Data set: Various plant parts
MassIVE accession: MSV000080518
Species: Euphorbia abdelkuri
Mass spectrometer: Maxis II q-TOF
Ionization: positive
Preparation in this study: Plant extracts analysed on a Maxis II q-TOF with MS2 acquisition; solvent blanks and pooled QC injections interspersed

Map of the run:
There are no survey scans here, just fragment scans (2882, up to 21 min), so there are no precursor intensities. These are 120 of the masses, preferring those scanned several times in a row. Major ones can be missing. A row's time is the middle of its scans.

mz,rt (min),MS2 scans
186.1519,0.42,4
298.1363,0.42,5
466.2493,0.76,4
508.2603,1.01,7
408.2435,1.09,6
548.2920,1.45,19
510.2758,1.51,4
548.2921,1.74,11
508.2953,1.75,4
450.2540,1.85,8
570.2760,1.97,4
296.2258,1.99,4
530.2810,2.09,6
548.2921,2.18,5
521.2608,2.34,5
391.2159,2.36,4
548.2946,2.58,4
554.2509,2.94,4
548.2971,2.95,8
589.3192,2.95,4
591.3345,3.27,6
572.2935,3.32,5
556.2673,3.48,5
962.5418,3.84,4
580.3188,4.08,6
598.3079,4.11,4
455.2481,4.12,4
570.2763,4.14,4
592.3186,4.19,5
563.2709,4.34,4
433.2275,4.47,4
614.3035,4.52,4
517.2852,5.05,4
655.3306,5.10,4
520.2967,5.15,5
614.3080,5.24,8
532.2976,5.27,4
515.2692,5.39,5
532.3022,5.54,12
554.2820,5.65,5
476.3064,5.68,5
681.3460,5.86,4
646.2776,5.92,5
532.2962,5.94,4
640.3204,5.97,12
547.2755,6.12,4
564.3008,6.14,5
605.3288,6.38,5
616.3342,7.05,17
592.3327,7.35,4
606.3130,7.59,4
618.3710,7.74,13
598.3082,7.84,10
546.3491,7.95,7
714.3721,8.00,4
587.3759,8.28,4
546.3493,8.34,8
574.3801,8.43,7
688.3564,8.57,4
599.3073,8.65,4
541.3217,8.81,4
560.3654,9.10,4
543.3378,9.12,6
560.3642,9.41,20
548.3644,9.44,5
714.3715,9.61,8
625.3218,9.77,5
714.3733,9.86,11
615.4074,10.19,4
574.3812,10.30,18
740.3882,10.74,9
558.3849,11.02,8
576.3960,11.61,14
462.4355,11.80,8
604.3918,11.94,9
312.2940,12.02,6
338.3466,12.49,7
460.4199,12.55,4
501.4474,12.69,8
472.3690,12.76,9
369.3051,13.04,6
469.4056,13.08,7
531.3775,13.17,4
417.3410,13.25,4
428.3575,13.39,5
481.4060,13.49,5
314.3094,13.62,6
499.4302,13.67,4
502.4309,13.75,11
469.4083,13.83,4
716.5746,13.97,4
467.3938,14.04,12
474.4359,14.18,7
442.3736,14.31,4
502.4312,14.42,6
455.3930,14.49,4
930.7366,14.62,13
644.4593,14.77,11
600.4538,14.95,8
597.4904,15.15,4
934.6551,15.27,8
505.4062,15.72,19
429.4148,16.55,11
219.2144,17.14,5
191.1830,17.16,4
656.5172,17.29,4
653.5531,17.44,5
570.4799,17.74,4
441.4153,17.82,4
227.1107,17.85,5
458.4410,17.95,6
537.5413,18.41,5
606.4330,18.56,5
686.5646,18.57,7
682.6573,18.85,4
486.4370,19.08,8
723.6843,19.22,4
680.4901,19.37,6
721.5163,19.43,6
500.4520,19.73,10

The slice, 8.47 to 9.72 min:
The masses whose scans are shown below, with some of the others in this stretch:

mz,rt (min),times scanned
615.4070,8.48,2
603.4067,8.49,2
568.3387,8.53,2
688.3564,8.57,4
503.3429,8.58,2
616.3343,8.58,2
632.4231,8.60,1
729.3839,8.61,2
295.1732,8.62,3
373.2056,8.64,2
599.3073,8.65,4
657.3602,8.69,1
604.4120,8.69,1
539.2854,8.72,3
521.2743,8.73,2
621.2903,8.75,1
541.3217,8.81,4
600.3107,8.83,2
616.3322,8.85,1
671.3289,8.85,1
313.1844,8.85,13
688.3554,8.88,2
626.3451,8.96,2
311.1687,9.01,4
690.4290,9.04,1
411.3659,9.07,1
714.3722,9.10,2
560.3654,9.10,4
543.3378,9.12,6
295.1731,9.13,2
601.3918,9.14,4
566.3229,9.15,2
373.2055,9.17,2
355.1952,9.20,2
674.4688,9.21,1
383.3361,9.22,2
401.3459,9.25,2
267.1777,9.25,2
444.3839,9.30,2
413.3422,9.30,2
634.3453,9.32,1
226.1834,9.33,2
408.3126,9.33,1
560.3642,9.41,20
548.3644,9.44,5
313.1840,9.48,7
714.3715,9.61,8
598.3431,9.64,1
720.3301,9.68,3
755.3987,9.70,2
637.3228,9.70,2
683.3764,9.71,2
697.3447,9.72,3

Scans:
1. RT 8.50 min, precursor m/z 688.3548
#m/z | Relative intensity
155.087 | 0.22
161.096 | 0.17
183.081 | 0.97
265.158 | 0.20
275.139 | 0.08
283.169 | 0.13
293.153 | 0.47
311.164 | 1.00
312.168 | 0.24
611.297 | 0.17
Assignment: Ion C40H50NO9+, likely [M+NH4]+ of C40H46O9; structure open. Class: Prenol lipids.
Peak assignments:
611.297 C38H43O7+
311.164 C20H23O3+
293.153 C20H21O2+
283.169 C19H23O2+
265.158 C19H21O+
183.081 C13H11O+
161.096 C11H13O+
155.087 C12H11+

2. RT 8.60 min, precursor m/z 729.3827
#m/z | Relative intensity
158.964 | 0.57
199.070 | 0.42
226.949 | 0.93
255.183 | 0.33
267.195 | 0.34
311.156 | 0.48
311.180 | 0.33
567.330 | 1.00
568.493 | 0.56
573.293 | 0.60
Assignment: Best ion formula, uncertain: C42H53N2O9+. This ion alone may not settle the call.
Peak assignments:
311.156 C22H19N2+
267.195 C16H27O3+
255.183 C17H23N2+
199.070 C8H11N2O4+

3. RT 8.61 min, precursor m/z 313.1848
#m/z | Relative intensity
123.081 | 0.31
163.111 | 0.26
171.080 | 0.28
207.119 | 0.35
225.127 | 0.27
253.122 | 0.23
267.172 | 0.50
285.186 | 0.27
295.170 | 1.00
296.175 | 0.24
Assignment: Unknown.

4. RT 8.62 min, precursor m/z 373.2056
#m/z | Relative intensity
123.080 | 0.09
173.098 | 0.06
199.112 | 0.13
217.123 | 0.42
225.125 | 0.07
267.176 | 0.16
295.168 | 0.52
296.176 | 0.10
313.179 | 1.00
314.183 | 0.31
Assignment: Ion C22H29O5+, likely [M+H]+ of C22H28O5; structure open.
Peak assignments:
267.176 C19H23O+
225.125 C16H17O+
217.123 C14H17O2+
199.112 C14H15O+
123.080 C8H11O+

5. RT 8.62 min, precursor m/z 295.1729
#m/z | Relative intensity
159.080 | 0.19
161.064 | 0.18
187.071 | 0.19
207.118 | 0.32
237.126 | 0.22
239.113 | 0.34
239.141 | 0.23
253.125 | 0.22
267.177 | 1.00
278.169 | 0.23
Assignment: Best ion formula, uncertain: C20H23O2+. This scan alone may not settle the call.

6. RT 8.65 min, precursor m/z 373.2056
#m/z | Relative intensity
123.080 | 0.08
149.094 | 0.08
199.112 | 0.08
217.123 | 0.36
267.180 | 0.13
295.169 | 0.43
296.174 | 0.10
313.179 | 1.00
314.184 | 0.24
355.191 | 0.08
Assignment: Ion C22H29O5+, likely [M+H]+ of C22H28O5; structure open.
Peak assignments:
355.191 C22H27O4+
217.123 C14H17O2+
199.112 C14H15O+
149.094 C10H13O+
123.080 C8H11O+

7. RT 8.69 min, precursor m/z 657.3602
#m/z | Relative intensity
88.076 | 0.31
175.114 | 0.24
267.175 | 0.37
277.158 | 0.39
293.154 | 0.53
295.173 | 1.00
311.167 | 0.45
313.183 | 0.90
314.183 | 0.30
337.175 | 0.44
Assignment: Low-mass fragments fit 88.076 C4H10NO+.

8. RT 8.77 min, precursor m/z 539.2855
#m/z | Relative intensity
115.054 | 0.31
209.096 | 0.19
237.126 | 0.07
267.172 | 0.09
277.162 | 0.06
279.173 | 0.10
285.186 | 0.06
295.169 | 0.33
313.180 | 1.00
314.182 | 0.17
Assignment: Candidate ion formulas, none certain: C29H39N4O6+, score 0.08.

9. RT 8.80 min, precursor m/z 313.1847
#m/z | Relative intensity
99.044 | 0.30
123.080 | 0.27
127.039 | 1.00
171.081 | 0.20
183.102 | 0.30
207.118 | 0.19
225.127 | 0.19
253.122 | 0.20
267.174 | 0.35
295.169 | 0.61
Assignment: Not annotated.

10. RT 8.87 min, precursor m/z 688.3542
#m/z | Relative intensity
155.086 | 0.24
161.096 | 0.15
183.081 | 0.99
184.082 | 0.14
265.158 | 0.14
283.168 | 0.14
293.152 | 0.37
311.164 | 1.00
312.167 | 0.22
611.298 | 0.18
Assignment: Ion C40H50NO9+, likely [M+NH4]+ of C40H46O9; structure open. Class: Prenol lipids.
Peak assignments:
611.298 C38H43O7+
311.164 C20H23O3+
293.152 C20H21O2+
283.168 C19H23O2+
265.158 C19H21O+
183.081 C13H11O+
161.096 C11H13O+
155.086 C12H11+

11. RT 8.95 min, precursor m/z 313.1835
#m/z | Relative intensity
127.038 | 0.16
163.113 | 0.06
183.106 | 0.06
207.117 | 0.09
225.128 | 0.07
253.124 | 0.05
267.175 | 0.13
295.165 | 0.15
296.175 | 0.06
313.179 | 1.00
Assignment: Best ion formula, uncertain: C20H25O3+. This scan alone may not settle the call.
Peak assignments:
267.175 C19H23O+
253.124 C17H17O2+
225.128 C16H17O+
207.117 C16H15+
163.113 C11H15O+
127.038 C6H7O3+

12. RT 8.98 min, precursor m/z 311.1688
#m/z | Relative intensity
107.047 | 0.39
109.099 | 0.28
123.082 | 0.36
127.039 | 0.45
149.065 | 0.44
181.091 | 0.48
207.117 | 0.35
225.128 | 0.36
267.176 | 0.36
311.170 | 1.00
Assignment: Best ion formula, uncertain: C13H27O8+. May be an in-source fragment. Much of the strong signal is not assigned to this ion.

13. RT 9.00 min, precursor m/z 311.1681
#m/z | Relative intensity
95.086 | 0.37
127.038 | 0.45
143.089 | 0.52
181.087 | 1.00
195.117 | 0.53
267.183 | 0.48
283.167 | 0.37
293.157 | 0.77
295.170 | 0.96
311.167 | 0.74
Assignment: Neutral losses: H2O to 293.157. Candidate ion formulas, none certain: C17H27O3S+, score 0.33.

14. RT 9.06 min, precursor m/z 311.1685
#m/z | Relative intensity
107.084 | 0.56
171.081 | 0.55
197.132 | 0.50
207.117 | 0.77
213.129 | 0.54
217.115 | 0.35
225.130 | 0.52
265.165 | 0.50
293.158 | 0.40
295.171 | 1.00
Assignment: Neutral losses: H2O to 293.158, CH2O2 to 265.165. Candidate ion formulas, none certain: C17H27O3S+, score 0.27.

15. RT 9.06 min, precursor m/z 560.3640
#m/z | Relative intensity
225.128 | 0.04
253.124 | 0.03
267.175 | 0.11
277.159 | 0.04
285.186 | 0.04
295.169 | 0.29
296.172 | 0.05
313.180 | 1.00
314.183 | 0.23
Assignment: Candidate ion formulas, none certain: C31H50N3O6+, score 0.08.

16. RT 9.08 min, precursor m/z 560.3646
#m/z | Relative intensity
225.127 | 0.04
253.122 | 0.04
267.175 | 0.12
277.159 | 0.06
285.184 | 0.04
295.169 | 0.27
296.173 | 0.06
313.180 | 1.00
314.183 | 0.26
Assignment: Best ion formula, uncertain: C32H50NO7+. This ion alone may not settle the call.
Peak assignments:
285.184 C19H25O2+
277.159 C20H21O+
267.175 C19H23O+
225.127 C16H17O+

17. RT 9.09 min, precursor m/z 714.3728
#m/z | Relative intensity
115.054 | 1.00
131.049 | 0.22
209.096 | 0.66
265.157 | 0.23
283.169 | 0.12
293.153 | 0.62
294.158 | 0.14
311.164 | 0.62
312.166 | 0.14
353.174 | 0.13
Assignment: Ion C42H52NO9+, likely [M+NH4]+ of C42H48O9; structure open.
Peak assignments:
353.174 C22H25O4+
311.164 C20H23O3+
293.153 C20H21O2+
283.169 C19H23O2+
265.157 C19H21O+
209.096 C15H13O+
131.049 C9H7O+
115.054 C9H7+

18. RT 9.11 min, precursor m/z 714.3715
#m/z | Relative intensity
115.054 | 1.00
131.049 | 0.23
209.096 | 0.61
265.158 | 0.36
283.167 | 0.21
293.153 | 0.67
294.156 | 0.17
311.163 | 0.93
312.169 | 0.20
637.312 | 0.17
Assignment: Ion C42H52NO9+, likely [M+NH4]+ of C42H48O9; structure open.
Peak assignments:
637.312 C40H45O7+
311.163 C20H23O3+
293.153 C20H21O2+
283.167 C19H23O2+
265.158 C19H21O+
209.096 C15H13O+
131.049 C9H7O+
115.054 C9H7+

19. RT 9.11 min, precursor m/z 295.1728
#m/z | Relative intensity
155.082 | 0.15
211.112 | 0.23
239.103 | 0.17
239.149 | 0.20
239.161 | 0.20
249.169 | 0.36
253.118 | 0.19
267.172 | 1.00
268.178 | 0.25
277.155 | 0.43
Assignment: Best ion formula, uncertain: C20H23O2+. This scan alone may not settle the call.

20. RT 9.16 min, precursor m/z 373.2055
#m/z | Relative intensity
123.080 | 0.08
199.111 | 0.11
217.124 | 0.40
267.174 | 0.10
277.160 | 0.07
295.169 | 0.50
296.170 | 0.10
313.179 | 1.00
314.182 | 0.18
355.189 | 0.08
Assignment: Ion C22H29O5+, likely [M+H]+ of C22H28O5; structure open.
Peak assignments:
355.189 C22H27O4+
277.160 C20H21O+
267.174 C19H23O+
217.124 C14H17O2+
199.111 C14H15O+
123.080 C8H11O+

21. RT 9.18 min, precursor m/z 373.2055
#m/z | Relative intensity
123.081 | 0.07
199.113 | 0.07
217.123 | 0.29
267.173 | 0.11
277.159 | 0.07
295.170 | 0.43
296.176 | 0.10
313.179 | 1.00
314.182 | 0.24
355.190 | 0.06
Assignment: Ion C22H29O5+, likely [M+H]+ of C22H28O5; structure open.
Peak assignments:
355.190 C22H27O4+
277.159 C20H21O+
267.173 C19H23O+
217.123 C14H17O2+
199.113 C14H15O+
123.081 C8H11O+

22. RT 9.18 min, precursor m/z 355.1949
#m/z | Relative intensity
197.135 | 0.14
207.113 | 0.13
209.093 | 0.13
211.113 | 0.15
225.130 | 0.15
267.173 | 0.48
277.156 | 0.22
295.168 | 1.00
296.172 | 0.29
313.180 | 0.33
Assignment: Best ion formula, uncertain: C22H27O4+.
Peak assignments:
277.156 C20H21O+
267.173 C19H23O+
211.113 C15H15O+
209.093 C15H13O+

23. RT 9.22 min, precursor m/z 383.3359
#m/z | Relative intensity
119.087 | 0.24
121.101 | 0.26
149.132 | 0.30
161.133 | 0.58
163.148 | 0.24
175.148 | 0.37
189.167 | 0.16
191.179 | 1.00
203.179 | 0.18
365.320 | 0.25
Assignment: Composition C27H43O+; not identified further.
Peak assignments:
365.320 C27H41+
203.179 C15H23+
191.179 C14H23+
175.148 C13H19+
163.148 C12H19+
161.133 C12H17+
149.132 C11H17+
121.101 C9H13+
119.087 C9H11+

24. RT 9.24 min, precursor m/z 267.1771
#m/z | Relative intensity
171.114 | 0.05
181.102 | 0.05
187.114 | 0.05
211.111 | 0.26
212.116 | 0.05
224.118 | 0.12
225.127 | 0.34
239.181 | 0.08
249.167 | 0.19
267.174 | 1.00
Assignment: Best ion formula, uncertain: C19H23O+.
Peak assignments:
267.174 precursor
239.181 C18H23+
225.127 C16H17O+
211.111 C15H15O+
181.102 C14H13+

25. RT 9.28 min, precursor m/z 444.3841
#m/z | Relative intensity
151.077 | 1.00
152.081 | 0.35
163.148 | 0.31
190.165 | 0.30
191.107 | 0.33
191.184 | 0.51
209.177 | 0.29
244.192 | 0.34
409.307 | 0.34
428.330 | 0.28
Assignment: Best ion formula, uncertain: C29H50NO2+. This ion alone may not settle the call. Much of the strong signal is not assigned to this ion.

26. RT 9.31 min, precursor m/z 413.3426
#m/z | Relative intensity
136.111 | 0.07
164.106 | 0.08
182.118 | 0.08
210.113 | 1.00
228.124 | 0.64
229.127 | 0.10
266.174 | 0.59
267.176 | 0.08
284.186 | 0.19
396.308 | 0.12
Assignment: Ion C23H45N2O4+, likely [M+NH4]+ of C23H41NO4; structure open.
Peak assignments:
396.308 C23H42NO4+
284.186 C15H26NO4+
228.124 C11H18NO4+
210.113 C11H16NO3+
182.118 C10H16NO2+
164.106 C10H14NO+
136.111 C9H14N+

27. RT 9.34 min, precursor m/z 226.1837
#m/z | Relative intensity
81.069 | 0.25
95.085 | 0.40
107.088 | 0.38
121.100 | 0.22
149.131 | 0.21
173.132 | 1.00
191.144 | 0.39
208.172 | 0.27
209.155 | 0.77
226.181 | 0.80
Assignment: Neutral losses: H2O to 208.172.

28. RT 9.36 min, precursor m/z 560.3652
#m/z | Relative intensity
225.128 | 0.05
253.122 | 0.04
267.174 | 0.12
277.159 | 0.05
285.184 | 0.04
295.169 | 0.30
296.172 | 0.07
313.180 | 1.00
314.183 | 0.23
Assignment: Best ion formula, uncertain: C32H50NO7+.
Peak assignments:
277.159 C20H21O+
267.174 C19H23O+
253.122 C17H17O2+
225.128 C16H17O+

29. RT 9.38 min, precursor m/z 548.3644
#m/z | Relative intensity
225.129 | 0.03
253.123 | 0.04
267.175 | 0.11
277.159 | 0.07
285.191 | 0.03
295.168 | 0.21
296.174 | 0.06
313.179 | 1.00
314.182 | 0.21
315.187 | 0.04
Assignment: Candidate ion formulas, none certain: C30H50N3O6+, score 0.22.

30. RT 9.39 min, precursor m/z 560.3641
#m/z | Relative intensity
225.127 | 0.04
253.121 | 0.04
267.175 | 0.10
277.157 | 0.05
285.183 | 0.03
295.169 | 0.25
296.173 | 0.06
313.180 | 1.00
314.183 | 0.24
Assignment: Candidate ion formulas, none certain: C32H50NO7+, score 0.12.

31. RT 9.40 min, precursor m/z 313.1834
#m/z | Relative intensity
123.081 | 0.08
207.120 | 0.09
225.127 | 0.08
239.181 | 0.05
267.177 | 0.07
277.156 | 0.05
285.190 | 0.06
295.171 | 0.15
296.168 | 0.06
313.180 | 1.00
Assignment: Best ion formula, uncertain: C20H25O3+. This scan alone may not settle the call.
Peak assignments:
277.156 C20H21O+
239.181 C18H23+
225.127 C16H17O+
123.081 C8H11O+

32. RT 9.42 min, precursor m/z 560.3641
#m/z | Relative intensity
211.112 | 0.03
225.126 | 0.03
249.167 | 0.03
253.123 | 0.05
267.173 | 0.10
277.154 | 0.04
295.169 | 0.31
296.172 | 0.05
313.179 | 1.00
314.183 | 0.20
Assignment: Best ion formula, uncertain: C32H50NO7+.
Peak assignments:
267.173 C19H23O+
253.123 C17H17O2+

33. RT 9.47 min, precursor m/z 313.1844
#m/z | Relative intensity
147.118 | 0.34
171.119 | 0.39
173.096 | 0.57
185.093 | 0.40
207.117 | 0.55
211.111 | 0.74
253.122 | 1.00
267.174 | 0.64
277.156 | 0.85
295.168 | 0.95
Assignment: Not annotated.

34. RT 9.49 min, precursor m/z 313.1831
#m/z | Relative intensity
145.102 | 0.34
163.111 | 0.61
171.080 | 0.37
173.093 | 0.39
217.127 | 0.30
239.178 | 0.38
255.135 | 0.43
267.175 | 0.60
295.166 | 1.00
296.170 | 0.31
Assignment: Composition C20H25O3+; not identified further. This scan alone may not settle the call.
Peak assignments:
267.175 C19H23O+
255.135 C17H19O2+
239.178 C18H23+
171.080 C12H11O+
163.111 C11H15O+
145.102 C11H13+

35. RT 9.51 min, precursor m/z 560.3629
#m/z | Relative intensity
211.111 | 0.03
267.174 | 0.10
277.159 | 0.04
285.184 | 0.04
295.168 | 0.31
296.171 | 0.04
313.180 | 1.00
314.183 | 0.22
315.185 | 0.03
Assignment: Candidate ion formulas, none certain: C32H50NO7+, score 0.12.

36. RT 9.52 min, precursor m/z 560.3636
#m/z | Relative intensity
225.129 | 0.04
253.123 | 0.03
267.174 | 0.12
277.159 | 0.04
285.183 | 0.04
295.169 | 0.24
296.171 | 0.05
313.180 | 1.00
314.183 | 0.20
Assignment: Candidate ion formulas, none certain: C32H50NO7+, score 0.09.

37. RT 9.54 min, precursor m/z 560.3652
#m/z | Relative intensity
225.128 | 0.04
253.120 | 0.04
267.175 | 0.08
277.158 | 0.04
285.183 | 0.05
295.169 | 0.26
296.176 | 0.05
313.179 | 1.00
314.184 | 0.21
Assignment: Best ion formula, uncertain: C32H50NO7+.
Peak assignments:
285.183 C19H25O2+
267.175 C19H23O+
253.120 C17H17O2+
225.128 C16H17O+

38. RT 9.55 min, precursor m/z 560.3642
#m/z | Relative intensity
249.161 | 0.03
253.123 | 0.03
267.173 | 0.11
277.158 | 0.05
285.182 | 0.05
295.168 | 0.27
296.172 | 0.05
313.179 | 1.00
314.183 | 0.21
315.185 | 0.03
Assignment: Best ion formula, uncertain: C32H50NO7+.
Peak assignments:
285.182 C19H25O2+
277.158 C20H21O+
267.173 C19H23O+

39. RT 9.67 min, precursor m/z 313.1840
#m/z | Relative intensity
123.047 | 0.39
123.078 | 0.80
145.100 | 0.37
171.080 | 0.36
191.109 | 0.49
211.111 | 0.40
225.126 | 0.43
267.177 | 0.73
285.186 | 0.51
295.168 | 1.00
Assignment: Best ion formula, uncertain: C20H25O3+.
Peak assignments:
285.186 C19H25O2+
267.177 C19H23O+
225.126 C16H17O+
211.111 C15H15O+
171.080 C12H11O+
145.100 C11H13+

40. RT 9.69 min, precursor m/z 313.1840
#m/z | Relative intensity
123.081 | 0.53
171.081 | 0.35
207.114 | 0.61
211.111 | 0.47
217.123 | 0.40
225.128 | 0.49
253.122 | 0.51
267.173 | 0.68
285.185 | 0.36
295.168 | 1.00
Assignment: Best ion formula, uncertain: C20H25O3+.
Peak assignments:
285.185 C19H25O2+
267.173 C19H23O+
253.122 C17H17O2+
225.128 C16H17O+
217.123 C14H17O2+
211.111 C15H15O+
207.114 C16H15+
171.081 C12H11O+
123.081 C8H11O+

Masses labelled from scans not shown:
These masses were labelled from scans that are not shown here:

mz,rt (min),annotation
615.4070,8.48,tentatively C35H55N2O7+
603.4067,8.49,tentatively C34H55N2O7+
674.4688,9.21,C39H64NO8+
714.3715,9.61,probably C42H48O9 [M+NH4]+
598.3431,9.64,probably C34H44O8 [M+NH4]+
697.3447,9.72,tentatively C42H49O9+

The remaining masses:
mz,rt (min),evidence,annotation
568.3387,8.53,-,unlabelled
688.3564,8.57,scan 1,probably C40H46O9 [M+NH4]+
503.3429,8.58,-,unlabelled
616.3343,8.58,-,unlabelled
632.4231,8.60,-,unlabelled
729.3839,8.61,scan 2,tentatively C42H53N2O9+
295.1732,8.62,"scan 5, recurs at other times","tentatively C20H23O2+ (perhaps background, or a peak's tail)"
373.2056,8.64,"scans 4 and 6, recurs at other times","probably C22H28O5 [M+H]+ (perhaps background, or a peak's tail)"
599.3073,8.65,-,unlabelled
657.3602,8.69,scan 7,unlabelled
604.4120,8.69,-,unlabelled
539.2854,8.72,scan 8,unlabelled
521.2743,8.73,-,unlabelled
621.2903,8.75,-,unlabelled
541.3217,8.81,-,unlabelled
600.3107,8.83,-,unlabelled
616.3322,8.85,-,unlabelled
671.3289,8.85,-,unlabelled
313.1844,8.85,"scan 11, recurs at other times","tentatively C20H25O3+ (perhaps background, or a peak's tail)"
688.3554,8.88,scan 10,probably C40H46O9 [M+NH4]+
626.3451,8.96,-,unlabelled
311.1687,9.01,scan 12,tentatively C13H27O8+ (the spectrum may be mixed)
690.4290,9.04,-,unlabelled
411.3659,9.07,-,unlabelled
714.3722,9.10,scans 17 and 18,probably C42H48O9 [M+NH4]+
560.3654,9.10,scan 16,tentatively C32H50NO7+
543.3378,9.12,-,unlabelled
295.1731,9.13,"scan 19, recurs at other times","tentatively C20H23O2+ (perhaps background, or a peak's tail)"
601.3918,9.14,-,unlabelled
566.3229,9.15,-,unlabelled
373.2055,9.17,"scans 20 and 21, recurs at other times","probably C22H28O5 [M+H]+ (perhaps background, or a peak's tail)"
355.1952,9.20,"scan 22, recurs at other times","tentatively C22H27O4+ (perhaps background, or a peak's tail)"
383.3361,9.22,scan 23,C27H43O+
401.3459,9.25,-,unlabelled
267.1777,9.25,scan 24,tentatively C19H23O+
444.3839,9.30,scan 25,tentatively C29H50NO2+ (the spectrum may be mixed)
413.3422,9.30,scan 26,probably C23H41NO4 [M+NH4]+
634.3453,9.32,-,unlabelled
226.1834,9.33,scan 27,unlabelled
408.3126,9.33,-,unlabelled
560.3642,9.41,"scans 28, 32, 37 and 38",tentatively C32H50NO7+
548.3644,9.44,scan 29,unlabelled
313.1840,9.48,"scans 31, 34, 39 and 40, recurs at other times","tentatively C20H25O3+ (perhaps background, or a peak's tail)"
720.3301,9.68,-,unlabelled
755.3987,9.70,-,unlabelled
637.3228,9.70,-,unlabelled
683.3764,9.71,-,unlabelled